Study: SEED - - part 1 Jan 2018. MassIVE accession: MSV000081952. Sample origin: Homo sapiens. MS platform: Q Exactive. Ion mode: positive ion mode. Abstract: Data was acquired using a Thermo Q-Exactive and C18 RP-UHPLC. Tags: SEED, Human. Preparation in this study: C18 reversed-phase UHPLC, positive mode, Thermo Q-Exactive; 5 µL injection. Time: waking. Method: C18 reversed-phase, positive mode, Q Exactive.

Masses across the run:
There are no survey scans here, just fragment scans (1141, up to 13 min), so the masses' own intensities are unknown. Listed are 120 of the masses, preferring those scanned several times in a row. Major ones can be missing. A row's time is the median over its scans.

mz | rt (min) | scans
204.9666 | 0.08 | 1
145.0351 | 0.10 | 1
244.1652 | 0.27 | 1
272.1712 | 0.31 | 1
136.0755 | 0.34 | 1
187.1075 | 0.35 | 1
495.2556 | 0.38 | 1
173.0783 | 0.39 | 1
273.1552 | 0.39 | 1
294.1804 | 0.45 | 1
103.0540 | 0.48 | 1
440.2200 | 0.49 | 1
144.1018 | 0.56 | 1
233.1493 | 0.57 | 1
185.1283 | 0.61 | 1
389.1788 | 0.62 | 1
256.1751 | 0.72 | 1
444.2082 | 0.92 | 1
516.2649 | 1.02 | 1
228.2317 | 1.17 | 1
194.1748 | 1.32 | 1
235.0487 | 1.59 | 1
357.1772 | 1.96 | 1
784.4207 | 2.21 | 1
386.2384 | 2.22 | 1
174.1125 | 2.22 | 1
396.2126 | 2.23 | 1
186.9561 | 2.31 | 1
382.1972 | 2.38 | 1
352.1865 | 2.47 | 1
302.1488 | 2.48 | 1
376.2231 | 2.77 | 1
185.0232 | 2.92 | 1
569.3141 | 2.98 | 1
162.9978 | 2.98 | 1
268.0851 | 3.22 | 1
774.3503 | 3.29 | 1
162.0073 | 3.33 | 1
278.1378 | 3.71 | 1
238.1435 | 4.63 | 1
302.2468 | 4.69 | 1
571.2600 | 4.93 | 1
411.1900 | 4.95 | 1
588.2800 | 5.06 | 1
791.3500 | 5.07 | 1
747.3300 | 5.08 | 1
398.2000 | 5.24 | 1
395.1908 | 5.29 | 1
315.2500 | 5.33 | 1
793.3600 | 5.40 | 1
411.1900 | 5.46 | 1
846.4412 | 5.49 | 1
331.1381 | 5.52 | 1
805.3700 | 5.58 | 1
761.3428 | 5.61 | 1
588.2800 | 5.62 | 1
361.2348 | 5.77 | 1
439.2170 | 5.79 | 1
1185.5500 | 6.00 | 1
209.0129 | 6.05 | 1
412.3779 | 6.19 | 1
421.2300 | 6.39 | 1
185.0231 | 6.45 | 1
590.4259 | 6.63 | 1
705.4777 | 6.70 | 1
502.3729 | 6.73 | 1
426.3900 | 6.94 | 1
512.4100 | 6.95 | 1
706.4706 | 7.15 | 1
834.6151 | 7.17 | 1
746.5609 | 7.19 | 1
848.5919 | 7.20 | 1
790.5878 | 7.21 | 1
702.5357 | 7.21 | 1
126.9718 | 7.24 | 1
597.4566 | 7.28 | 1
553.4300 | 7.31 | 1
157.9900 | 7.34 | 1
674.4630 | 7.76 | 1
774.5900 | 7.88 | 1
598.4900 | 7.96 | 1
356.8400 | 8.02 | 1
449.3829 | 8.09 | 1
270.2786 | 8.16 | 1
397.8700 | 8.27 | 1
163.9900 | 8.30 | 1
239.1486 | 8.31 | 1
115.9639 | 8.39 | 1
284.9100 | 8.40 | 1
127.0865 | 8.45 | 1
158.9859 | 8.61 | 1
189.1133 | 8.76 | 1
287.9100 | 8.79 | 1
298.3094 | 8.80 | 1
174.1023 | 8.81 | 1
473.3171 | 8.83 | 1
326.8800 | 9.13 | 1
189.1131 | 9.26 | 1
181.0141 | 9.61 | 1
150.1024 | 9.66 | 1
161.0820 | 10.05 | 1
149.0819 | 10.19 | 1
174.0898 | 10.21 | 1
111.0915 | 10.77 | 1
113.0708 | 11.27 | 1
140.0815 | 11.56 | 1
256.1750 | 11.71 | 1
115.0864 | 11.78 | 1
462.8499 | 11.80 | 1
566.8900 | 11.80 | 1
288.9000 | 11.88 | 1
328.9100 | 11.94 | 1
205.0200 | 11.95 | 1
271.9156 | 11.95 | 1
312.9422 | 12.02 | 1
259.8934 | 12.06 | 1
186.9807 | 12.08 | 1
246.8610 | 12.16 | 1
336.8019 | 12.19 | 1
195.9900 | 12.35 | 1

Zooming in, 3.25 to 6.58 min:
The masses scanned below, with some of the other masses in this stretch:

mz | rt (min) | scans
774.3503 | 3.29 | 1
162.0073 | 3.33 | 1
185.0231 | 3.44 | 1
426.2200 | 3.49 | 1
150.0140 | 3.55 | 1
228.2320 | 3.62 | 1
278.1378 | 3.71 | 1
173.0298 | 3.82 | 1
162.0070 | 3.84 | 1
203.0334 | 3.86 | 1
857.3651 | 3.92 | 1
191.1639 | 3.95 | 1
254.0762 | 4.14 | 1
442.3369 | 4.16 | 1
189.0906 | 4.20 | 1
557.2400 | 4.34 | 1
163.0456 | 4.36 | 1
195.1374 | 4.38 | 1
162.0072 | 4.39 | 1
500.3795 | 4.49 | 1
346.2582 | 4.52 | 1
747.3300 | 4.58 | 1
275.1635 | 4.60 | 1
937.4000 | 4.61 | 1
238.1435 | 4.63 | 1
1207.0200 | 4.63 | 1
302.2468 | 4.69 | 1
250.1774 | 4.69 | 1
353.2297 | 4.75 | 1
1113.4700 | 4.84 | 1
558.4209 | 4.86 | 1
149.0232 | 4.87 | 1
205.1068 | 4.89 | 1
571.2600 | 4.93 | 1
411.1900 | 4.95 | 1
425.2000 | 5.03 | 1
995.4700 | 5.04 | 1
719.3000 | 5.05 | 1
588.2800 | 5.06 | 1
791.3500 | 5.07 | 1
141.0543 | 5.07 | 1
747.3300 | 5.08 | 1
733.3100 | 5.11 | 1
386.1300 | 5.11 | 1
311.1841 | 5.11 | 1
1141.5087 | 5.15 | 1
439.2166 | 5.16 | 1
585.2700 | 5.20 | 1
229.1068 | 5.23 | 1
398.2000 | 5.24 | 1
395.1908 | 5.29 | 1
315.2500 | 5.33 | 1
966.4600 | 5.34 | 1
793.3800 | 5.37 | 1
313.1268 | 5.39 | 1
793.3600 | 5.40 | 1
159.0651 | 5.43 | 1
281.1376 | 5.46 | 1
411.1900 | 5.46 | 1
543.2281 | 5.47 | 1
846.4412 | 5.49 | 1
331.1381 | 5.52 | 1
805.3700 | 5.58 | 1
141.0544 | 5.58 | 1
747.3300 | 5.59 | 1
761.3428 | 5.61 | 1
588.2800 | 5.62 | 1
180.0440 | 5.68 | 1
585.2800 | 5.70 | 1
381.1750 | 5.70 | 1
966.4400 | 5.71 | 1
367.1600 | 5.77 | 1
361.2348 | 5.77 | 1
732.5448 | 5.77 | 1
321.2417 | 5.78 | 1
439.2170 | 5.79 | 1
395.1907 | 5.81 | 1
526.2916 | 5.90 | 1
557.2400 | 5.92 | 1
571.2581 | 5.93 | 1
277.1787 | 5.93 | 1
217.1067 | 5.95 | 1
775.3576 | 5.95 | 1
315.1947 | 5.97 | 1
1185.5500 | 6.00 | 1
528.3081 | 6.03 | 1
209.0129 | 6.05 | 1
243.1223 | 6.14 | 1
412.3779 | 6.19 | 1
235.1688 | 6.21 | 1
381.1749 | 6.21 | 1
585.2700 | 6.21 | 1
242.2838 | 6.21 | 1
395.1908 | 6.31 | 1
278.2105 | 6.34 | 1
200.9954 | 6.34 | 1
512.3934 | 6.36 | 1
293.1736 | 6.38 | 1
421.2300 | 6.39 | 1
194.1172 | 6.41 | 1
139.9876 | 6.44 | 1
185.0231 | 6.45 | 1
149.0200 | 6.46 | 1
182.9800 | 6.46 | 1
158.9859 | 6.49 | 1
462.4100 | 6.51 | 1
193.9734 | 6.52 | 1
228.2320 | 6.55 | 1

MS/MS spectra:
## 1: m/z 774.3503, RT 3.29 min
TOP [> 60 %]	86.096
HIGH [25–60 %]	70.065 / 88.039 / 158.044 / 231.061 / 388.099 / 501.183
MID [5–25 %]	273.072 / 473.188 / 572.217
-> Likely formula C32H51N7O15 ([M+H]+, ion C32H52N7O15+). Confidence 0.84.
Peak assignments:
m/z 70.065 C4H8N+
m/z 86.096 C5H12N+
m/z 88.039 C3H6NO2+
m/z 158.044 C6H8NO4+
m/z 231.061 C8H11N2O6+
m/z 501.183 C20H29N4O11+

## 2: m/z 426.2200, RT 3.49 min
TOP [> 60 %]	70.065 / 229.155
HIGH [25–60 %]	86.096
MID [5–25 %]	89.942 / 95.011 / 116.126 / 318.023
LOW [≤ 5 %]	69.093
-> Small ions: 86.096 C5H12N+, 70.065 C4H8N+.

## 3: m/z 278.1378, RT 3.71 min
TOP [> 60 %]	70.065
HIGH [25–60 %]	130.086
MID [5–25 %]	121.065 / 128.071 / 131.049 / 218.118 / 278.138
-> Likely formula C15H19NO4 ([M+H]+, ion C15H20NO4+). Confidence 0.99. Class: Carboxylic acids and derivatives.
Structure candidates for C15H19NO4 [M+H]+, most likely first:
COC(=O)C1CCCN1C(=O)C(O)Cc1ccccc1 (in silico) 21%
something else 79%
Peak assignments:
m/z 70.065 C4H8N+
m/z 121.065 C8H9O+
m/z 128.071 C6H10NO2+
m/z 130.086 C6H12NO2+
m/z 131.049 C9H7O+
m/z 218.118 C13H16NO2+ (loss of C2H4O2)
m/z 278.138 C15H20NO4+ (precursor)

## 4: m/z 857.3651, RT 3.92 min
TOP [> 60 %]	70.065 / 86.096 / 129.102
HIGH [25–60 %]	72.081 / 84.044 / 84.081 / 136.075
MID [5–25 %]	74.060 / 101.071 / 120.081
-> Small ions: 136.075 C8H10NO+, 129.102 C6H13N2O+, 120.081 C8H10N+, 101.071 C4H9N2O+, 86.096 C5H12N+, 84.081 C5H10N+, 84.044 C4H6NO+, 74.060 C3H8NO+, 72.081 C4H10N+, 70.065 C4H8N+.

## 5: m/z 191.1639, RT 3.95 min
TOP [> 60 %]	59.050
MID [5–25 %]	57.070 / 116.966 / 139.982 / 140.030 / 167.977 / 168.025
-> Likely formula C10H22O3 ([M+H]+, ion C10H23O3+). Confidence 0.99. Class: Organooxygen compounds.
Structure candidates for C10H22O3 [M+H]+, most likely first:
1-(1-butoxypropan-2-yloxy)propan-2-ol, CCCCOCC(C)OCC(C)O 21%
3-(3-butoxypropoxy)propan-1-ol, CCCCOCCCOCCCO (in silico) 5%
2-(2-butoxypropoxy)propan-1-ol, CCCCOC(C)COC(C)CO 4%
something else 70%
Peak assignments:
m/z 57.070 C4H9+
m/z 59.050 C3H7O+

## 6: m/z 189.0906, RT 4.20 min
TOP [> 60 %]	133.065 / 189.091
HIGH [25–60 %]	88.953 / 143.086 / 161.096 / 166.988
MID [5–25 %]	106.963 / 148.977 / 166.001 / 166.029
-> Composition C12H13O2+; not identified further. Confidence 1.00.
Peak assignments:
m/z 133.065 C9H9O+ (loss of C3H4O)
m/z 143.086 C11H11+ (loss of CH2O2)
m/z 161.096 C11H13O+ (loss of CO)
m/z 189.091 C12H13O2+ (precursor)

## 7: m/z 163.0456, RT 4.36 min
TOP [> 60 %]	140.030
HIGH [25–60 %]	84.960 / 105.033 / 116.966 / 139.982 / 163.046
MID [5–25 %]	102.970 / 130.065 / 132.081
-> Small ions: 130.065 C9H8N+.

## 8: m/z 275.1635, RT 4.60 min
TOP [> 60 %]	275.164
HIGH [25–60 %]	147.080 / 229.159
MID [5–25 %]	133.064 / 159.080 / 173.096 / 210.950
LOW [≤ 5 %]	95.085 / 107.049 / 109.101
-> Composition C17H23O3+; not identified further. Confidence 1.00. Class: Prenol lipids.
Peak assignments:
m/z 95.085 C7H11+
m/z 107.049 C7H7O+
m/z 109.101 C8H13+
m/z 133.064 C9H9O+
m/z 147.080 C10H11O+
m/z 159.080 C11H11O+
m/z 173.096 C12H13O+
m/z 229.159 C16H21O+ (loss of CH2O2)
m/z 275.164 C17H23O3+ (precursor)

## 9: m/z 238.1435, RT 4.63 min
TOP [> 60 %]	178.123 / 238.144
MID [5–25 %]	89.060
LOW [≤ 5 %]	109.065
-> Likely formula C13H19NO3 ([M+H]+, ion C13H20NO3+). Confidence 0.90.
Peak assignments:
m/z 109.065 C7H9O+
m/z 178.123 C11H16NO+ (loss of C2H4O2)
m/z 238.144 C13H20NO3+ (precursor)

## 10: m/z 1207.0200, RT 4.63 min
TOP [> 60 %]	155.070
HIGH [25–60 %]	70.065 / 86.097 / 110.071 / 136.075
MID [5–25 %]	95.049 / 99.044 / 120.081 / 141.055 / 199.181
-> Small ions: 155.070 C8H11O3+, 141.055 C7H9O3+, 136.075 C8H10NO+, 120.081 C8H10N+, 110.071 C5H8N3+, 99.044 C5H7O2+, 95.049 C6H7O+, 86.097 C5H12N+, 70.065 C4H8N+.

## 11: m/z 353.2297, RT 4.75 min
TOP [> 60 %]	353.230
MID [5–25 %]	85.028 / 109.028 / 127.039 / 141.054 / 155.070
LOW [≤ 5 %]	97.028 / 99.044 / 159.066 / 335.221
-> Ranked ion formulas (unconfirmed): C18H34NaO5+ 0.25. Small ions: 159.066 C8H7N4+, 141.054 C7H9O3+, 127.039 C6H7O3+, 109.028 C6H5O2+, 99.044 C5H7O2+, 97.028 C5H5O2+, 85.028 C4H5O2+.

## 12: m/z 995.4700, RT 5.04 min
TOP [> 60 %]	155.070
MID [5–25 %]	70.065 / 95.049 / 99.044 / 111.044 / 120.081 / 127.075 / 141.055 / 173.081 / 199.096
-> Small ions: 155.070 C8H11O3+, 141.055 C7H9O3+, 127.075 C7H11O2+, 120.081 C8H10N+, 111.044 C6H7O2+, 99.044 C5H7O2+, 95.049 C6H7O+, 70.065 C4H8N+.

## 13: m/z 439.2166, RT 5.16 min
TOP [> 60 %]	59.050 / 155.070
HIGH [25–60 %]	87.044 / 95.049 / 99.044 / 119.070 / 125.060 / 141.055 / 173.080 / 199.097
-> Tentative composition C19H35O11+. Confidence 0.81.
Peak assignments:
m/z 59.050 C3H7O+
m/z 87.044 C4H7O2+
m/z 95.049 C6H7O+
m/z 99.044 C5H7O2+
m/z 119.070 C5H11O3+
m/z 125.060 C7H9O2+
m/z 141.055 C7H9O3+
m/z 155.070 C8H11O3+
m/z 173.080 C8H13O4+
m/z 199.097 C10H15O4+

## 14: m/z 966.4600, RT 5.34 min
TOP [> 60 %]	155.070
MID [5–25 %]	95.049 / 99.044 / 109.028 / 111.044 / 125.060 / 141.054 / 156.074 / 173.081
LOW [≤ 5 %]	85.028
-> Small ions: 173.081 C8H13O4+, 155.070 C8H11O3+, 141.054 C7H9O3+, 125.060 C7H9O2+, 111.044 C6H7O2+, 109.028 C6H5O2+, 99.044 C5H7O2+, 95.049 C6H7O+.

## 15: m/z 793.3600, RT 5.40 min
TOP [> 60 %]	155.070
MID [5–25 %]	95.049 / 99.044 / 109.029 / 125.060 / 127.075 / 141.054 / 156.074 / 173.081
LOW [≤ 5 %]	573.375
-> Small ions: 173.081 C8H13O4+, 155.070 C8H11O3+, 141.054 C7H9O3+, 127.075 C7H11O2+, 125.060 C7H9O2+, 109.029 C6H5O2+, 99.044 C5H7O2+, 95.049 C6H7O+.

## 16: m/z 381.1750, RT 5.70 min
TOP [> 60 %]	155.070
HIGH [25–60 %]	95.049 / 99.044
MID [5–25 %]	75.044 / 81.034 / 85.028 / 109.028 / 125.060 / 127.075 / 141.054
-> Composition C16H29O10+; not identified further. Confidence 0.98.
Peak assignments:
m/z 75.044 C3H7O2+
m/z 81.034 C5H5O+
m/z 85.028 C4H5O2+
m/z 95.049 C6H7O+
m/z 99.044 C5H7O2+
m/z 109.028 C6H5O2+
m/z 125.060 C7H9O2+
m/z 127.075 C7H11O2+
m/z 141.054 C7H9O3+
m/z 155.070 C8H11O3+

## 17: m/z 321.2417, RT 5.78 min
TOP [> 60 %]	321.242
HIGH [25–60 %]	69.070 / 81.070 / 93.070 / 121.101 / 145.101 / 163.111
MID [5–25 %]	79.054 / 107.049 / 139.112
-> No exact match. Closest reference: FA 18:4 ([M+H]+ 277.2162), shifted by +44.0262 (+C2H4O). 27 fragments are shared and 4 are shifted. Ion C20H33O3+, neutral C20H32O3. The link is tentative.
Peak assignments:
m/z 69.070 C5H9+
m/z 79.054 C6H7+
m/z 81.070 C6H9+
m/z 93.070 C7H9+
m/z 121.101 C9H13+
m/z 139.112 C9H15O+
m/z 145.101 C11H13+
m/z 163.111 C11H15O+
m/z 321.242 C20H33O3+ (precursor)

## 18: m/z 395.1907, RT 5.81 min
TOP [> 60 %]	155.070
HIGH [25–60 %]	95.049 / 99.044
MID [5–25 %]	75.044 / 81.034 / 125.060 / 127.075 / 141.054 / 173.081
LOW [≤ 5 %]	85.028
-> Likely formula C17H30O10 ([M+H]+, ion C17H31O10+). Confidence 0.80.
Structure candidates for C17H30O10 [M+H]+, most likely first:
COCC1OC(OC2C3COC(O3)C(OC)C2OC)C(OC)C(OC)C1O (in silico) 10%
COCC1OC(OC2C3COC(O3)C(O)C2OC)C(OC)C(OC)C1OC (in silico) 3%
COCC1OC(OC2C=C(OC)C(O)OC2CO)C(OC)C(OC)C1OC 3%
COCC1OC(OC2C3COC(O3)C(OC)C2OC)C(O)C(OC)C1OC (in silico) 3%
something else 81%
Peak assignments:
m/z 75.044 C3H7O2+
m/z 81.034 C5H5O+
m/z 85.028 C4H5O2+
m/z 95.049 C6H7O+
m/z 99.044 C5H7O2+
m/z 125.060 C7H9O2+
m/z 127.075 C7H11O2+
m/z 141.054 C7H9O3+
m/z 155.070 C8H11O3+
m/z 173.081 C8H13O4+

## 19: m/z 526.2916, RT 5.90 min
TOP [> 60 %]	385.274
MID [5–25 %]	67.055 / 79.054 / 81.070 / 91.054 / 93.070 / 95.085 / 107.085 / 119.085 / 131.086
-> Lipid: LPE 22:6 (C27H44NO7P, [M+H]+). Double-bond position and branching are not determined.
Peak assignments:
m/z 67.055 C5H7+
m/z 79.054 C6H7+
m/z 81.070 C6H9+
m/z 91.054 C7H7+
m/z 93.070 C7H9+
m/z 95.085 C7H11+
m/z 107.085 C8H11+
m/z 119.085 C9H11+
m/z 131.086 C10H11+
m/z 385.274 C25H37O3+

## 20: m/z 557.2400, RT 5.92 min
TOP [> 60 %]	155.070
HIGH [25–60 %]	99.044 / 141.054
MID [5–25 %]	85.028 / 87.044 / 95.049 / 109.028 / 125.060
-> Composition C23H41O15+; not identified further. Confidence 0.97.
Peak assignments:
m/z 85.028 C4H5O2+
m/z 87.044 C4H7O2+
m/z 95.049 C6H7O+
m/z 99.044 C5H7O2+
m/z 109.028 C6H5O2+
m/z 125.060 C7H9O2+
m/z 141.054 C7H9O3+
m/z 155.070 C8H11O3+

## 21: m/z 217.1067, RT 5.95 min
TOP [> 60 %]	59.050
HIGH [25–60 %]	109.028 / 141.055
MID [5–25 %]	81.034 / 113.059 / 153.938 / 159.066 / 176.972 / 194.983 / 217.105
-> Composition C10H17O5+; not identified further. Confidence 0.93.
Peak assignments:
m/z 59.050 C3H7O+
m/z 81.034 C5H5O+
m/z 109.028 C6H5O2+
m/z 113.059 C6H9O2+
m/z 141.055 C7H9O3+ (loss of C3H8O2)
m/z 159.066 C7H11O4+ (loss of C3H6O)
m/z 217.105 C10H17O5+ (precursor)

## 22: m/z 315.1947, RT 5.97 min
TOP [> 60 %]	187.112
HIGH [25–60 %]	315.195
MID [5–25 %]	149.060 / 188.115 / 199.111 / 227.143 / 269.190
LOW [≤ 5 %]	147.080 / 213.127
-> Level 2: 1,4a-dimethyl-9-oxo-7-propan-2-yl-3,4,10,10a-tetrahydro-2H-phenanthrene-1-carboxylic acid | C20H26O3 | [M+H]+ | CC(C)c1ccc2c(c1)C(=O)CC1C(C)(C(=O)O)CCCC21C. Belongs to Lipids and lipid-like molecules > Prenol lipids.
Peak assignments:
m/z 147.080 C10H11O+
m/z 187.112 C13H15O+
m/z 199.111 C14H15O+
m/z 213.127 C15H17O+
m/z 227.143 C16H19O+ (loss of C4H8O2)
m/z 269.190 C19H25O+ (loss of CH2O2)
m/z 315.195 C20H27O3+ (precursor)

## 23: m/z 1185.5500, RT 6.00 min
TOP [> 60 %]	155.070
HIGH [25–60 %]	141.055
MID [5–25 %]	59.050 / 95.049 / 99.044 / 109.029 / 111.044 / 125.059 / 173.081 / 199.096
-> Small ions: 155.070 C8H11O3+, 141.055 C7H9O3+, 125.059 C7H9O2+, 111.044 C6H7O2+, 109.029 C6H5O2+, 99.044 C5H7O2+, 95.049 C6H7O+, 59.050 C3H7O+.

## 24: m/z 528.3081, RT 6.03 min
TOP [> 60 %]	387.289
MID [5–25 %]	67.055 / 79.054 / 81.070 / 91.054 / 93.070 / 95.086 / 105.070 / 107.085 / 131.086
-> LPE 22:5, C27H46NO7P, [M+H]+; lysophosphatidylethanolamine by its class-specific fragments.
Peak assignments:
m/z 67.055 C5H7+
m/z 79.054 C6H7+
m/z 81.070 C6H9+
m/z 91.054 C7H7+
m/z 93.070 C7H9+
m/z 95.086 C7H11+
m/z 105.070 C8H9+
m/z 107.085 C8H11+
m/z 131.086 C10H11+
m/z 387.289 C25H39O3+

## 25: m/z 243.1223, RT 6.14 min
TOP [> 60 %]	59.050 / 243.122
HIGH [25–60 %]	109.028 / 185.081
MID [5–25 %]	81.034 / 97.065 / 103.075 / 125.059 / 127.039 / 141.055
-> Composition C12H19O5+; not identified further. Confidence 0.99.
Peak assignments:
m/z 59.050 C3H7O+
m/z 81.034 C5H5O+
m/z 97.065 C6H9O+
m/z 103.075 C5H11O2+
m/z 109.028 C6H5O2+
m/z 125.059 C7H9O2+
m/z 127.039 C6H7O3+
m/z 141.055 C7H9O3+
m/z 185.081 C9H13O4+ (loss of C3H6O)
m/z 243.122 C12H19O5+ (precursor)

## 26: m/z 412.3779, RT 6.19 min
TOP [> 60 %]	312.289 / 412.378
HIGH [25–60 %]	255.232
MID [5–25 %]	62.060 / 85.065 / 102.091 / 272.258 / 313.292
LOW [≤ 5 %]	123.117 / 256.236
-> Likely formula C25H49NO3 ([M+H]+, ion C25H50NO3+). Confidence 0.89. Class: Fatty Acyls.
Structure candidates for C25H49NO3 [M+H]+, most likely first:
CCCCCCCCCCCCCC(=O)OCCN1C(C)(C)CC(O)CC1(C)C (in silico) 18%
something else 82%
Peak assignments:
m/z 62.060 C2H8NO+
m/z 85.065 C5H9O+
m/z 102.091 C5H12NO+
m/z 123.117 C9H15+
m/z 255.232 C16H31O2+
m/z 272.258 C16H34NO2+
m/z 312.289 C19H38NO2+
m/z 412.378 C25H50NO3+ (precursor)

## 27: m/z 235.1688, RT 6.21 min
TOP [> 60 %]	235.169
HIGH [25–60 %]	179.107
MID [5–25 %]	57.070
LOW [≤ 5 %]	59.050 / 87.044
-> Composition C15H23O2+; not identified further. Confidence 1.00.
Peak assignments:
m/z 57.070 C4H9+
m/z 59.050 C3H7O+
m/z 87.044 C4H7O2+
m/z 179.107 C11H15O2+ (loss of C4H8)
m/z 235.169 C15H23O2+ (precursor)

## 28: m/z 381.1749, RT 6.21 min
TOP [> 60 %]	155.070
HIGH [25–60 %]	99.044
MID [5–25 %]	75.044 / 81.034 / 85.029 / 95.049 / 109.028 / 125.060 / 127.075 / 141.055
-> Composition C16H29O10+; not identified further. Confidence 0.98.
Peak assignments:
m/z 75.044 C3H7O2+
m/z 81.034 C5H5O+
m/z 85.029 C4H5O2+
m/z 95.049 C6H7O+
m/z 99.044 C5H7O2+
m/z 109.028 C6H5O2+
m/z 125.060 C7H9O2+
m/z 127.075 C7H11O2+
m/z 141.055 C7H9O3+
m/z 155.070 C8H11O3+

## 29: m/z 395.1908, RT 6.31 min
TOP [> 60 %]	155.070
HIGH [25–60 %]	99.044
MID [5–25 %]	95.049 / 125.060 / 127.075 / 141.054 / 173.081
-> Likely formula C17H30O10 ([M+H]+, ion C17H31O10+). Confidence 0.79.
Structure candidates for C17H30O10 [M+H]+, most likely first:
COCC1OC(OC2C3COC(O3)C(OC)C2OC)C(OC)C(OC)C1O (in silico) 10%
COCC1OC(OC2C3COC(O3)C(O)C2OC)C(OC)C(OC)C1OC (in silico) 3%
COCC1OC(OC2C=C(OC)C(O)OC2CO)C(OC)C(OC)C1OC 3%
COCC1OC(OC2C3COC(O3)C(OC)C2OC)C(O)C(OC)C1OC (in silico) 3%
something else 81%
Peak assignments:
m/z 95.049 C6H7O+
m/z 99.044 C5H7O2+
m/z 125.060 C7H9O2+
m/z 127.075 C7H11O2+
m/z 141.054 C7H9O3+
m/z 155.070 C8H11O3+
m/z 173.081 C8H13O4+

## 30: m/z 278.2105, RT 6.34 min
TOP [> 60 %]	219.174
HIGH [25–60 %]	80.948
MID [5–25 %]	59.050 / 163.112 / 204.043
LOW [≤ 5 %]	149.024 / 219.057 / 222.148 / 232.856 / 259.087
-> Tentative composition C17H28NO2+. Confidence 0.52.
Peak assignments:
m/z 59.050 C3H7O+
m/z 163.112 C11H15O+
m/z 219.174 C15H23O+ (loss of C2H5NO)
m/z 222.148 C13H20NO2+ (loss of C4H8)

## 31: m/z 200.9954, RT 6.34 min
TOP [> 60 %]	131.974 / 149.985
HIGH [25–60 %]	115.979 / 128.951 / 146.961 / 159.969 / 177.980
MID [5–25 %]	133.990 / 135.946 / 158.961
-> Reads as inorganic or metal-containing ion. Confidence 0.80.

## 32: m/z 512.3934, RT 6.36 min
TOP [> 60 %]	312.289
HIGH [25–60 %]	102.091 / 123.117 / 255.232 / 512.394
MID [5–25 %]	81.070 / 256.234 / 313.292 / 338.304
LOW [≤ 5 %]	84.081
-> Likely formula C29H53NO6 ([M+H]+, ion C29H54NO6+). Confidence 0.77.
Structure candidates for C29H53NO6 [M+H]+, most likely first:
CCCCCCCCCCCCCC(=O)OCCN1C(C)(C)CC(OC(=O)CCC(=O)O)CC1(C)C (in silico) 17%
something else 83%
Peak assignments:
m/z 81.070 C6H9+
m/z 84.081 C5H10N+
m/z 102.091 C5H12NO+
m/z 123.117 C9H15+
m/z 255.232 C16H31O2+
m/z 312.289 C19H38NO2+
m/z 338.304 C21H40NO2+
m/z 512.394 C29H54NO6+ (precursor)

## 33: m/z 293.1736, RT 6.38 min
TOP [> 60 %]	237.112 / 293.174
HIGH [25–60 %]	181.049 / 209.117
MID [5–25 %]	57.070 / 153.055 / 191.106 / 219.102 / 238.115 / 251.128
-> Composition C17H25O4+; not identified further. Confidence 0.99.
Peak assignments:
m/z 57.070 C4H9+
m/z 153.055 C8H9O3+
m/z 181.049 C9H9O4+
m/z 191.106 C12H15O2+
m/z 209.117 C12H17O3+ (loss of C5H8O)
m/z 219.102 C13H15O3+ (loss of C4H10O)
m/z 237.112 C13H17O4+ (loss of C4H8)
m/z 251.128 C14H19O4+ (loss of C3H6)
m/z 293.174 C17H25O4+ (precursor)

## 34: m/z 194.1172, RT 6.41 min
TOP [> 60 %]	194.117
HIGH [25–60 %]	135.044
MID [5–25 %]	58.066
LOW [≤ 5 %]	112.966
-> [M]+ of C11H16NO2; best candidate, uncertain: (4-carboxyphenyl)methyl-trimethylazanium, C[N+](C)(C)Cc1ccc(C(=O)O)cc1. Confidence 0.57.
Structure candidates for C11H16NO2 [M]+, most likely first:
(4-carboxyphenyl)methyl-trimethylazanium, C[N+](C)(C)Cc1ccc(C(=O)O)cc1 57%
(3-carboxyphenyl)methyl-trimethylazanium, C[N+](C)(C)Cc1cccc(C(=O)O)c1 6%
something else 37%
Peak assignments:
m/z 58.066 C3H8N+
m/z 135.044 C8H7O2+ (loss of C3H9N)
m/z 194.117 C11H16NO2+ (precursor)

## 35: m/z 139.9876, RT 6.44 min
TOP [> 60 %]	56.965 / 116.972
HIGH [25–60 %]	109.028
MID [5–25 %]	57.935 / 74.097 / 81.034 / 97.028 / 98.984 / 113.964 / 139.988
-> Reads as inorganic or metal-containing ion. A better scan would help confirm this. Confidence 0.78.

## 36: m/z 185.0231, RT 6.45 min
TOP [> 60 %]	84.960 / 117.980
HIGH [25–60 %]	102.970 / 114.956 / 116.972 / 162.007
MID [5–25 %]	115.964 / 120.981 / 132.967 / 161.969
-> Reads as inorganic or metal-containing ion. Confidence 0.80.

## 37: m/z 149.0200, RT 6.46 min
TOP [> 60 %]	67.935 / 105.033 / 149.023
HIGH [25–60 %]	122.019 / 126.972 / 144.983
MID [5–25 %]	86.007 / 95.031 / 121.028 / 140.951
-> Unassigned.

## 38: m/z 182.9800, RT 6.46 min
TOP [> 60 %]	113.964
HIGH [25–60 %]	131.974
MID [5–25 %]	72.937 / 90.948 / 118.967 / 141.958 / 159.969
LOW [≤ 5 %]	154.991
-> Reads as inorganic or metal-containing ion. Confidence 0.80.

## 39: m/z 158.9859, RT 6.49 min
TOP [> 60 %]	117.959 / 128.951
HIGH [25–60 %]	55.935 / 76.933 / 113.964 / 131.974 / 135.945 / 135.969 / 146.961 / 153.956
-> Reads as inorganic or metal-containing ion. Confidence 0.80.

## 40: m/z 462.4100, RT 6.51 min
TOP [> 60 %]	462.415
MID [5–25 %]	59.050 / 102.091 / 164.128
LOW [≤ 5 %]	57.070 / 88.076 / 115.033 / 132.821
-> Small ions: 164.128 C7H18NO3+, 102.091 C5H12NO+, 88.076 C4H10NO+, 59.050 C3H7O+, 57.070 C4H9+.

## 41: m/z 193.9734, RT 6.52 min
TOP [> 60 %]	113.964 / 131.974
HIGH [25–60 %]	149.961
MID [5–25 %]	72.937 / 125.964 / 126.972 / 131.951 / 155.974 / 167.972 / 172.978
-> Reads as inorganic or metal-containing ion. Confidence 0.80.

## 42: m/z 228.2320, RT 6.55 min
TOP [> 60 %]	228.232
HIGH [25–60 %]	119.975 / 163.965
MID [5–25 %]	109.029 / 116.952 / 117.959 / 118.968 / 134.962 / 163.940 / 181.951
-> Reads as inorganic or metal-containing ion. Confidence 0.80.

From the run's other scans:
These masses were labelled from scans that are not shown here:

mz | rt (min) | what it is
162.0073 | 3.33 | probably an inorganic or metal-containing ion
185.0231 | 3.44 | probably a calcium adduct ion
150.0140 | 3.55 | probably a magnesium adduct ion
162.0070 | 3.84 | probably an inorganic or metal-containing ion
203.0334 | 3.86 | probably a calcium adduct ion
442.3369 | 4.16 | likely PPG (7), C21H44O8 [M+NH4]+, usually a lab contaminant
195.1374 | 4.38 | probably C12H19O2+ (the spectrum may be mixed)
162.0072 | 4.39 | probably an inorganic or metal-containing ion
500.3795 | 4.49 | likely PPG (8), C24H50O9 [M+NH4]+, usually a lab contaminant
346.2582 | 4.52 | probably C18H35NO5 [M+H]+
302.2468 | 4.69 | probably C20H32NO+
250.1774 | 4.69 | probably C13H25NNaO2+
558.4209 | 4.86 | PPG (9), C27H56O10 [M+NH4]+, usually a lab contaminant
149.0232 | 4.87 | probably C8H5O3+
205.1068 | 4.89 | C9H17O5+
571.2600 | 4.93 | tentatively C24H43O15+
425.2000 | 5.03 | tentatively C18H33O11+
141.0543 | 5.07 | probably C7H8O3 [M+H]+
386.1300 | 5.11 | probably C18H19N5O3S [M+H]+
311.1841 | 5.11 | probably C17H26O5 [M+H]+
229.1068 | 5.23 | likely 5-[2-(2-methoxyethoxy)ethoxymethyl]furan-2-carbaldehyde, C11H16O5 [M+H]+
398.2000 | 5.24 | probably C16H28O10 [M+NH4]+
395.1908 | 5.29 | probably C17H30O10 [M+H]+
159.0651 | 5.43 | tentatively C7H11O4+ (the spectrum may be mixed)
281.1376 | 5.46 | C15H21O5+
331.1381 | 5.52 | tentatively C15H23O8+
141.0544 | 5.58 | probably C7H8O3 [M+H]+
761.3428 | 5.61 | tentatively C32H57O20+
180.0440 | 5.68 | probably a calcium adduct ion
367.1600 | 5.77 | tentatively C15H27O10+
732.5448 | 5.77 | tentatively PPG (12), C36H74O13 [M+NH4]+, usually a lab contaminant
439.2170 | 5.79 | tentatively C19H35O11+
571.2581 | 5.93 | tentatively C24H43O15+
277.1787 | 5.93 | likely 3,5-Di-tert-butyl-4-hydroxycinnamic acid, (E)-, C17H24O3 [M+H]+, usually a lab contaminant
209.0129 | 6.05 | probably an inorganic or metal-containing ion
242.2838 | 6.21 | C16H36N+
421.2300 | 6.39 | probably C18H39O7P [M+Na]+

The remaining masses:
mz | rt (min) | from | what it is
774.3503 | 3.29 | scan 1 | probably C32H51N7O15 [M+H]+
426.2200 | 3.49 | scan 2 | unknown
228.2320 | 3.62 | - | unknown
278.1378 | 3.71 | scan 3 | probably C15H19NO4 [M+H]+
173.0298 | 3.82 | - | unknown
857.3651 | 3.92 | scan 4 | unknown
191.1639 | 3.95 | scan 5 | probably C10H22O3 [M+H]+
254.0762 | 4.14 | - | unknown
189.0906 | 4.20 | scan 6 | C12H13O2+
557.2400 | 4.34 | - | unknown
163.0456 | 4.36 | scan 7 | unknown
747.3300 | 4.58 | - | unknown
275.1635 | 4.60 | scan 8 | C17H23O3+
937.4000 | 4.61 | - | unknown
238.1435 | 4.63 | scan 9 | probably C13H19NO3 [M+H]+
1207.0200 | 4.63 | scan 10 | unknown
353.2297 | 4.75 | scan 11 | unknown
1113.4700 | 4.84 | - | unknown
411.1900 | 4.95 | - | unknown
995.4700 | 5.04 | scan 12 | unknown
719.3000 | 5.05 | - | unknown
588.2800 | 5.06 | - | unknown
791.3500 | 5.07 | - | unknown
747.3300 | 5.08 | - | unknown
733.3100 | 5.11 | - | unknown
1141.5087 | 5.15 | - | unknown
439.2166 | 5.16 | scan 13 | tentatively C19H35O11+
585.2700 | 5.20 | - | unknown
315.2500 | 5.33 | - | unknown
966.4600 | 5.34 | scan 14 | unknown
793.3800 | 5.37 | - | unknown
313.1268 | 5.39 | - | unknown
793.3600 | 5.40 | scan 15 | unknown
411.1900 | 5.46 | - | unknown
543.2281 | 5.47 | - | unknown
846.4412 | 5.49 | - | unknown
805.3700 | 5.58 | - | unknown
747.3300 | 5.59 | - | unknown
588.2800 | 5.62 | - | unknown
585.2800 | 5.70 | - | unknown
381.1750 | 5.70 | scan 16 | C16H29O10+
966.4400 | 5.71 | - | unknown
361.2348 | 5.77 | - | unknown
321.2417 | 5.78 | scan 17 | probably C20H32O3 [M+H]+
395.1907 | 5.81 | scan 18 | probably C17H30O10 [M+H]+
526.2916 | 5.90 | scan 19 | LPE 22:6, C27H44NO7P [M+H]+
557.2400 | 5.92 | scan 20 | C23H41O15+
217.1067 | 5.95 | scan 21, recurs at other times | C10H17O5+ (perhaps background, or a peak's tail)
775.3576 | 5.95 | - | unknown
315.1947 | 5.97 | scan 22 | putatively 1,4a-dimethyl-9-oxo-7-propan-2-yl-3,4,10,10a-tetrahydro-2H-phenanthrene-1-carboxylic acid, C20H26O3 [M+H]+
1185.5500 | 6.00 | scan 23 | unknown
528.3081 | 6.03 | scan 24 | LPE 22:5, C27H46NO7P [M+H]+
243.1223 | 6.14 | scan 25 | C12H19O5+
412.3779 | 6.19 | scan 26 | probably C25H49NO3 [M+H]+
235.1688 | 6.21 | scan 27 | C15H23O2+
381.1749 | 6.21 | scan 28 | C16H29O10+
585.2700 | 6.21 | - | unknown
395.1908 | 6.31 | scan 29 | probably C17H30O10 [M+H]+
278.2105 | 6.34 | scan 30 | tentatively C17H28NO2+
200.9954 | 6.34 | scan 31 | probably an inorganic or metal-containing ion
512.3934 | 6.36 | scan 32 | probably C29H53NO6 [M+H]+
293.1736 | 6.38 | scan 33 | C17H25O4+
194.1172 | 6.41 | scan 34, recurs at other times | tentatively (4-carboxyphenyl)methyl-trimethylazanium, C11H16NO2 [M]+, usually a lab contaminant (perhaps background, or a peak's tail)
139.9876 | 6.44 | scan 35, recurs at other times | probably an inorganic or metal-containing ion (perhaps background, or a peak's tail)
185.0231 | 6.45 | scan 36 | probably an inorganic or metal-containing ion
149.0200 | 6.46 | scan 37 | unknown
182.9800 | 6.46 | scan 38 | probably an inorganic or metal-containing ion
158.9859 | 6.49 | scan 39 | probably an inorganic or metal-containing ion
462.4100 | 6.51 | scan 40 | unknown
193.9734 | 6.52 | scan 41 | probably an inorganic or metal-containing ion
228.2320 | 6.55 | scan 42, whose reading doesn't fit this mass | unknown